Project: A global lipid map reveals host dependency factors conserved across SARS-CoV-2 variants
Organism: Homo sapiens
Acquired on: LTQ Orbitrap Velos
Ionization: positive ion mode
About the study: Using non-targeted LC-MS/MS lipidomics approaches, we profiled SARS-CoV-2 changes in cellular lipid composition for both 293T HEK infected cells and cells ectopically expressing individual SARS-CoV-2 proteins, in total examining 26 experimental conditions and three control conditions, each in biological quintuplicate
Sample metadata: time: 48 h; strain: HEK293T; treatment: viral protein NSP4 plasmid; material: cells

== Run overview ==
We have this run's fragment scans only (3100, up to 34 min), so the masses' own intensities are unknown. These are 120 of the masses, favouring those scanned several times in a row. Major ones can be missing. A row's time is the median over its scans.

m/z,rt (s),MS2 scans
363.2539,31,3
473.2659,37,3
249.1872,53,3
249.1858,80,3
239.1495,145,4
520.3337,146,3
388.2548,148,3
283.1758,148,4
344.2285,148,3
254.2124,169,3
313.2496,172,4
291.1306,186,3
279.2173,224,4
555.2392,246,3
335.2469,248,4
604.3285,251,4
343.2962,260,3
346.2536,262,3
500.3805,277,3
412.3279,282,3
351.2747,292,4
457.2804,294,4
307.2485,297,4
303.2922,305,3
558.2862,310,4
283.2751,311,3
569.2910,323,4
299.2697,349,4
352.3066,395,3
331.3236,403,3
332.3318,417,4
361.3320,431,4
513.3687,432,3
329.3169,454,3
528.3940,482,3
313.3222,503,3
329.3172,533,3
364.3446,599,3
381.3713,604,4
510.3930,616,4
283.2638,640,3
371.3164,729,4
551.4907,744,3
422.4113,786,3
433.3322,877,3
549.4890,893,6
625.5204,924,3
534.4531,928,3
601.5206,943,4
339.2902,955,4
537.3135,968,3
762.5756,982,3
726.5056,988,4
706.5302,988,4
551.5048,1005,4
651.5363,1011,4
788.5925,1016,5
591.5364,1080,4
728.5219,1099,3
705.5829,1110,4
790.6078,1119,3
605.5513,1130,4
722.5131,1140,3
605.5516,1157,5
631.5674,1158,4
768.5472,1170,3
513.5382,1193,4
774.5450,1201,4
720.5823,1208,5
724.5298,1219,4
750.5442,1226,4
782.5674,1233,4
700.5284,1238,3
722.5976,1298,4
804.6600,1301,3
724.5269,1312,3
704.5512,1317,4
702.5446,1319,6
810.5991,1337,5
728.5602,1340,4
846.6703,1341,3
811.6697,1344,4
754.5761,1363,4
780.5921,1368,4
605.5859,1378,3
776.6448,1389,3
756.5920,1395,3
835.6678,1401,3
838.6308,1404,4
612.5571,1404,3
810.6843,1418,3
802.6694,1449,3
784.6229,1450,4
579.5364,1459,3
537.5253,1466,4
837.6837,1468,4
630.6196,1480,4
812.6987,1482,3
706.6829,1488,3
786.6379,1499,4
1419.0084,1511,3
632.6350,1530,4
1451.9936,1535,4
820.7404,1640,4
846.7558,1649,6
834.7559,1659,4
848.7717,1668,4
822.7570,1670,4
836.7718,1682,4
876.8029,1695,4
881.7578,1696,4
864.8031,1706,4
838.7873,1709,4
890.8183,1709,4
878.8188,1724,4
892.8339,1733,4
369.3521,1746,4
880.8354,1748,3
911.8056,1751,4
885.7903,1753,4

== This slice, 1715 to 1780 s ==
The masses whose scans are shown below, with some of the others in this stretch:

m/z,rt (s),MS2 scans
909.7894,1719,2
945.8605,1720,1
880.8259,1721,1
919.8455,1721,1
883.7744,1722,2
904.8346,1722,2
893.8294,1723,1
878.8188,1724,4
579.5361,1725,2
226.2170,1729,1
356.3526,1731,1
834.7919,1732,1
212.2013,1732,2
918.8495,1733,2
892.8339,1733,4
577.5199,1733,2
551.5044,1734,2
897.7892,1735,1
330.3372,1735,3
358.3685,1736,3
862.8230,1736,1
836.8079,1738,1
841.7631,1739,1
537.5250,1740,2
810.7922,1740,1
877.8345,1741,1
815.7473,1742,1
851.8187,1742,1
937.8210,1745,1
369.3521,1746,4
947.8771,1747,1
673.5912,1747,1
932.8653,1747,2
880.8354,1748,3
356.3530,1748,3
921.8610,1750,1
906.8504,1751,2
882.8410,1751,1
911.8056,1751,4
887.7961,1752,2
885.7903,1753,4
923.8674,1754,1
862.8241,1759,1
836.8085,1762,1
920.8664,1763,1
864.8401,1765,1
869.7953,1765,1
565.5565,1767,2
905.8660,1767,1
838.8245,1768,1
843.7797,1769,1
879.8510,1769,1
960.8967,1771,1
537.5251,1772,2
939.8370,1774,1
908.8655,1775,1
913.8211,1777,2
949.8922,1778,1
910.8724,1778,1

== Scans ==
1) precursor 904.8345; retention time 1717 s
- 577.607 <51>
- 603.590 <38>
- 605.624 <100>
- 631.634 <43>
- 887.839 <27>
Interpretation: The ion is C57H110NO6+. A better scan would help confirm this.

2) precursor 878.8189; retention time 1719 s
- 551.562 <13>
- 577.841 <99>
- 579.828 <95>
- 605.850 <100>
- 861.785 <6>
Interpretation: Best ion formula, uncertain: C55H108NO6+. Much of the strong signal is not assigned to this ion.

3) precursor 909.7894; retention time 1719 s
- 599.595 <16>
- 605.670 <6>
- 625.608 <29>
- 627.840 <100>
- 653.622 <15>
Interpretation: The ion is C57H106NaO6+. A better scan would help confirm this.

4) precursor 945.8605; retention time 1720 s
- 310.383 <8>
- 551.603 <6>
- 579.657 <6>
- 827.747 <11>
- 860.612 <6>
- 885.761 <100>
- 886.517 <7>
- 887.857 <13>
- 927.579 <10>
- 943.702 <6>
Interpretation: Best ion formula, uncertain: C59H113N2O6+. Another ion of the same compound would help confirm this.

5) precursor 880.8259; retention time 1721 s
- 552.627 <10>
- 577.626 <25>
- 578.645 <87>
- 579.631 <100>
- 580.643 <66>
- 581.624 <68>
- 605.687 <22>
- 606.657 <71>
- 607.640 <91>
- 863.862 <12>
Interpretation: Best ion formula, uncertain: C55H108NO6+. The selected precursor is its M+2 isotope peak.

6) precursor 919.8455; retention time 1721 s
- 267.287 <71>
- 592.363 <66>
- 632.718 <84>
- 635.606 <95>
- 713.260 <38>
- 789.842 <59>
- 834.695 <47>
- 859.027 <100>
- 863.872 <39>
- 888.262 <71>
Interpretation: Best ion formula, uncertain: C57H111N2O6+. Another ion of the same compound would help confirm this.

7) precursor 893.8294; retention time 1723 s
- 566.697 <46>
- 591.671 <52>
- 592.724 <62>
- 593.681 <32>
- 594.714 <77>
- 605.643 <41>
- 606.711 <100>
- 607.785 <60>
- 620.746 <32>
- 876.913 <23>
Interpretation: Best ion formula, uncertain: C55H109N2O6+. Another ion of the same compound would help confirm this.

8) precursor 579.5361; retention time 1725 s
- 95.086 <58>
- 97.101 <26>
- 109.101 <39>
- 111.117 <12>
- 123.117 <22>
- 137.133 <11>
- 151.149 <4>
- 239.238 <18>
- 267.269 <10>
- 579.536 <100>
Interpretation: The ion is C37H71O4+. Class: Glycerolipids.
Peak formulas, by exact mass:
  95.086: C7H11+
  97.101: C7H13+
  109.101: C8H13+
  111.117: C8H15+
  123.117: C9H15+
  137.133: C10H17+
  151.149: C11H19+
  239.238: C16H31O+
  267.269: C18H35O+
  579.536: precursor

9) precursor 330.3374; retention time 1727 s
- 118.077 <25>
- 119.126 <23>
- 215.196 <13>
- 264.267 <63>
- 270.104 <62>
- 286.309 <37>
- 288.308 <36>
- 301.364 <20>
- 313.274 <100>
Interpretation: Best ion formula, uncertain: C20H44NO2+. Much of the strong signal is not assigned to this ion.

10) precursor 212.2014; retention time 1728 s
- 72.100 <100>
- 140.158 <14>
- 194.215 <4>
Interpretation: Best ion formula, uncertain: C13H26NO+. Much of the strong signal is not assigned to this ion.

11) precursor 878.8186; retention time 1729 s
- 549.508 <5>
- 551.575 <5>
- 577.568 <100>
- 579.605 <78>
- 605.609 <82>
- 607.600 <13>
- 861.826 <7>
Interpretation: Best ion formula, uncertain: C55H108NO6+. A better scan would help confirm this.

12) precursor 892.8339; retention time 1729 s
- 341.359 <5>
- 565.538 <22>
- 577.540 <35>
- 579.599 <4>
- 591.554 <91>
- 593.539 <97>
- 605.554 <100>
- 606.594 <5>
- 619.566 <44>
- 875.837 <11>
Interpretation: The ion is C56H110NO6+.

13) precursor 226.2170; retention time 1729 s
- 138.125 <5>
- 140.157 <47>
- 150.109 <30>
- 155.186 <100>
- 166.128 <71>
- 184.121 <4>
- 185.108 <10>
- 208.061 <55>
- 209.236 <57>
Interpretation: Best ion formula, uncertain: C14H28NO+. A better scan would help confirm this. Much of the strong signal is not assigned to this ion.

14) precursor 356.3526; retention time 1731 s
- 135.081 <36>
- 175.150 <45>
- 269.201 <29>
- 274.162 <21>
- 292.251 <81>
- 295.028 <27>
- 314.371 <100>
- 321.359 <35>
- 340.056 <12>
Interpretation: Best ion formula, uncertain: C22H46NO2+. Much of the strong signal is not assigned to this ion.

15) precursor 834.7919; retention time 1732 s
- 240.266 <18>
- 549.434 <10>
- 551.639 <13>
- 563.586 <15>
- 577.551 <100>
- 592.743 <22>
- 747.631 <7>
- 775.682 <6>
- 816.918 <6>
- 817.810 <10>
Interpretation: Best ion formula, uncertain: C53H104NO5+.

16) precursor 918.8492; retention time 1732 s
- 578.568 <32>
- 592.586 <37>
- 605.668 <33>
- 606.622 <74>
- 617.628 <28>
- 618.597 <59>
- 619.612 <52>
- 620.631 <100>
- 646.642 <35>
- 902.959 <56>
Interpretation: Best ion formula, uncertain: C58H112NO6+.

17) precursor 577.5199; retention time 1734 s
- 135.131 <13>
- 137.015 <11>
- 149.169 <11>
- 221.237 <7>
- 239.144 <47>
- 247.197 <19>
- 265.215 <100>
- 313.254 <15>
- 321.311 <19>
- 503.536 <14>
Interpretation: Best ion formula, uncertain: C37H69O4+. A better scan would help confirm this.

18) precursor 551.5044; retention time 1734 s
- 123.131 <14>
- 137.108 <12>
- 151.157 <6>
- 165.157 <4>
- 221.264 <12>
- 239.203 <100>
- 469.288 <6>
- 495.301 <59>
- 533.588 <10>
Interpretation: The ion is C35H67O4+. A better scan would help confirm this.

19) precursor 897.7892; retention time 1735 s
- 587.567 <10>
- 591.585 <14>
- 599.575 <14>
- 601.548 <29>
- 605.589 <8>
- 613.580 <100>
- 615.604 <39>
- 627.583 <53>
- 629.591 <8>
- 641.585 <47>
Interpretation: The ion is C56H106NaO6+. Another ion of the same compound would help confirm this.

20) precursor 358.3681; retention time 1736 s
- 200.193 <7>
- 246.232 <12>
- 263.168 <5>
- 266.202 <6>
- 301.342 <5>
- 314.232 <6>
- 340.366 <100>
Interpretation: The ion is C22H48NO2+. A better scan would help confirm this.

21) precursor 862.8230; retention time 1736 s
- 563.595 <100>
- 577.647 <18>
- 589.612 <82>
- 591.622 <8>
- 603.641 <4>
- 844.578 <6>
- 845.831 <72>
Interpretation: Best ion formula, uncertain: C55H108NO5+. A better scan would help confirm this.

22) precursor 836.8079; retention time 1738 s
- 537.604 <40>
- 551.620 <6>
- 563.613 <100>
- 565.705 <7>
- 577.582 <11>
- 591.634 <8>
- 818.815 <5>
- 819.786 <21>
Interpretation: Best ion formula, uncertain: C53H106NO5+.
Peak formulas, by exact mass:
  563.613: C39H79O+

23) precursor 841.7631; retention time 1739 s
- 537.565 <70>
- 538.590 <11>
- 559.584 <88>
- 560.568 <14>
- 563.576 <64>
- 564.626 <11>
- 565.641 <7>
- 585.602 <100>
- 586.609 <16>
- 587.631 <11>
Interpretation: Best ion formula, uncertain: C53H102NaO5+. Another ion of the same compound would help confirm this.

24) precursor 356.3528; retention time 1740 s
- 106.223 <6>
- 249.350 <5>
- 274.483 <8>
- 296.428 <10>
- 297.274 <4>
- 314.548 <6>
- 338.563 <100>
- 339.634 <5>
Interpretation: Best ion formula, uncertain: C22H46NO2+. Much of the strong signal is not assigned to this ion.

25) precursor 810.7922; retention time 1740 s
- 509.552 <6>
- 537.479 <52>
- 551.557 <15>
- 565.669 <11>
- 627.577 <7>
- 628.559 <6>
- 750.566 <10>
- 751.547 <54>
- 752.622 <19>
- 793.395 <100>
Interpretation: Best ion formula, uncertain: C51H104NO5+. Much of the strong signal is not assigned to this ion.

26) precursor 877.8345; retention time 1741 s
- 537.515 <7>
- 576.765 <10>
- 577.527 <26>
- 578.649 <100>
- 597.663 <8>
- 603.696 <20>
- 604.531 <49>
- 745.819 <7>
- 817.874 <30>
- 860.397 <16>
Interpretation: Best ion formula, uncertain: C55H109N2O5+. A better scan would help confirm this.

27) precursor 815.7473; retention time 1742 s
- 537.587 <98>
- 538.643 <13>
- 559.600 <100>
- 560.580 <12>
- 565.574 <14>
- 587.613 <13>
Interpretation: Best ion formula, uncertain: C51H100NaO5+. Another ion of the same compound would help confirm this.

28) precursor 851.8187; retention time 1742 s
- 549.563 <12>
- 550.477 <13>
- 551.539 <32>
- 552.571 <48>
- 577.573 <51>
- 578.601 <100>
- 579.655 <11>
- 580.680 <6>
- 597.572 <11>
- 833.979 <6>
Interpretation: Best ion formula, uncertain: C53H107N2O5+. A better scan would help confirm this.
Peak formulas, by exact mass:
  549.563: C37H73O2+
  552.571: C36H74NO2+
  579.655: C39H83N2+

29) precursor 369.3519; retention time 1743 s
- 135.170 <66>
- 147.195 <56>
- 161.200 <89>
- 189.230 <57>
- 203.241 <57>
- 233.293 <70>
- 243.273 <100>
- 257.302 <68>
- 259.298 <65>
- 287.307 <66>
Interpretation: The ion is C27H45+. A better scan would help confirm this. Much of the strong signal is not assigned to this ion.

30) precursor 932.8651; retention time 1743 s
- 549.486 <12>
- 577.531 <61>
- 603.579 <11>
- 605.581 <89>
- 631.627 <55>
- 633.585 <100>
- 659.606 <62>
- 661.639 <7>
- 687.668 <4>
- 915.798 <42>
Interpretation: The ion is C59H114NO6+.
Peak formulas, by exact mass:
  633.585: C41H77O4+
  687.668: C46H87O3+

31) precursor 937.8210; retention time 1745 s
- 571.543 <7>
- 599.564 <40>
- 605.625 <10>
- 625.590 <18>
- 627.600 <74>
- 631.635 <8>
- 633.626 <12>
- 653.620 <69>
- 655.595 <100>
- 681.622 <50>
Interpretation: Best ion formula, uncertain: C61H109O6+. A better scan would help confirm this.

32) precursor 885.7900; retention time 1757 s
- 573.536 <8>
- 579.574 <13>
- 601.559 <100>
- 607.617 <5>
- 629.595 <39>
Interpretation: Likely formula C55H106O6 ([M+Na]+, ion C55H106NaO6+). A better scan would help confirm this.
Peak formulas, by exact mass:
  579.574: C38H75O3+
  601.559: C40H73O3+

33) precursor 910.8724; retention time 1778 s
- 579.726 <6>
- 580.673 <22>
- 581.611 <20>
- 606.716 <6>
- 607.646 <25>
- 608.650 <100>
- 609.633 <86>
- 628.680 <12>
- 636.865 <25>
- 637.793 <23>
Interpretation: Best ion formula, uncertain: C57H114NO6+. The selected precursor is its M+2 isotope peak.

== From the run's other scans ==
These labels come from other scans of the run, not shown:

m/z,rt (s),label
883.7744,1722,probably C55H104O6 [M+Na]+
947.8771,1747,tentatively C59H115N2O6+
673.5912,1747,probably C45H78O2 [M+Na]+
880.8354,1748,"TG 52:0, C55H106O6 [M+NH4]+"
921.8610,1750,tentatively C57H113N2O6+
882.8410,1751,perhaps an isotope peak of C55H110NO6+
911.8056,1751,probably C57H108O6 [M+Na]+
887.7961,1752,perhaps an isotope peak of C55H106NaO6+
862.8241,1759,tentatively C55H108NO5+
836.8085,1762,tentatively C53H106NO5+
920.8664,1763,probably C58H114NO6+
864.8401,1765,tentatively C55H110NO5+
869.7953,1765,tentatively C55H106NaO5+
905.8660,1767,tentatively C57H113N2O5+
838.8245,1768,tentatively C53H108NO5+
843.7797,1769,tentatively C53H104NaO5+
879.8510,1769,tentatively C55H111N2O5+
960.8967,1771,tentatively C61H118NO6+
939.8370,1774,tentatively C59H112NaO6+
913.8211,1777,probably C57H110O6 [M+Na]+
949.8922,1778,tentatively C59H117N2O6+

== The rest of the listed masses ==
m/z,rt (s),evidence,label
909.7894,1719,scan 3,probably C57H106NaO6+
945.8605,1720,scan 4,tentatively C59H113N2O6+
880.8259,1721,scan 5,perhaps an isotope peak of C55H108NO6+
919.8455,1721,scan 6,tentatively C57H111N2O6+
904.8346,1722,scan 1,probably C57H110NO6+
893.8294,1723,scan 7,tentatively C55H109N2O6+
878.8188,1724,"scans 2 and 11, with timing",probably [M+NH4]+ of the molecule that gives 883.7744 (C55H104O6)
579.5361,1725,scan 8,C37H71O4+
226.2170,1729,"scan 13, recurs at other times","tentatively C14H28NO+ (the spectrum may be mixed) (perhaps background, or a peak's tail)"
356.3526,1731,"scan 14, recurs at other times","tentatively C22H46NO2+ (the spectrum may be mixed) (perhaps background, or a peak's tail)"
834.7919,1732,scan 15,tentatively C53H104NO5+
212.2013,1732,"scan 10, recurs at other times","tentatively C13H26NO+ (the spectrum may be mixed) (perhaps background, or a peak's tail)"
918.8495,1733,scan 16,tentatively C58H112NO6+
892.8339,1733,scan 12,probably C56H110NO6+
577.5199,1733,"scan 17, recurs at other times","tentatively C37H69O4+ (perhaps background, or a peak's tail)"
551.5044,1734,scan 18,probably C35H67O4+
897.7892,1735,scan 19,probably C56H106NaO6+
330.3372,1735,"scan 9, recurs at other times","tentatively C20H44NO2+ (the spectrum may be mixed) (perhaps background, or a peak's tail)"
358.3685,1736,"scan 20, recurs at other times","probably C22H48NO2+ (perhaps background, or a peak's tail)"
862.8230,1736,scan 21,tentatively C55H108NO5+
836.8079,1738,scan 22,tentatively C53H106NO5+
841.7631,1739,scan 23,tentatively C53H102NaO5+
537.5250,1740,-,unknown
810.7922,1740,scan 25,tentatively C51H104NO5+ (the spectrum may be mixed)
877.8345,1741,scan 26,tentatively C55H109N2O5+
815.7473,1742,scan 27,tentatively C51H100NaO5+
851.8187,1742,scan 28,tentatively C53H107N2O5+
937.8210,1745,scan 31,tentatively C61H109O6+
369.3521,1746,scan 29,probably C27H45+ (the spectrum may be mixed)
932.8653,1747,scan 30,C59H114NO6+
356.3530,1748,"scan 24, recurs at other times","tentatively C22H46NO2+ (the spectrum may be mixed) (perhaps background, or a peak's tail)"
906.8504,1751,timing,probably [M+NH4]+ of the molecule that gives 911.8056 (C57H108O6)
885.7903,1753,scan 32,probably C55H106O6 [M+Na]+
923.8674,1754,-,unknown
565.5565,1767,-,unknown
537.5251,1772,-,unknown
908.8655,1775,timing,probably [M+NH4]+ of the molecule that gives 913.8211 (C57H110O6)
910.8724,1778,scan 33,perhaps an isotope peak of C57H114NO6+

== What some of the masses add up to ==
- At 1722 s, 2 masses probably come from one molecule, C55H104O6: 883.7744 [M+Na]+ and 878.8188 [M+NH4]+.
- At 1751 s, 2 masses probably come from one molecule, C57H108O6: 911.8056 [M+Na]+ and 906.8504 [M+NH4]+.
- At 1777 s, 2 masses probably come from one molecule, C57H110O6: 913.8211 [M+Na]+ and 908.8655 [M+NH4]+.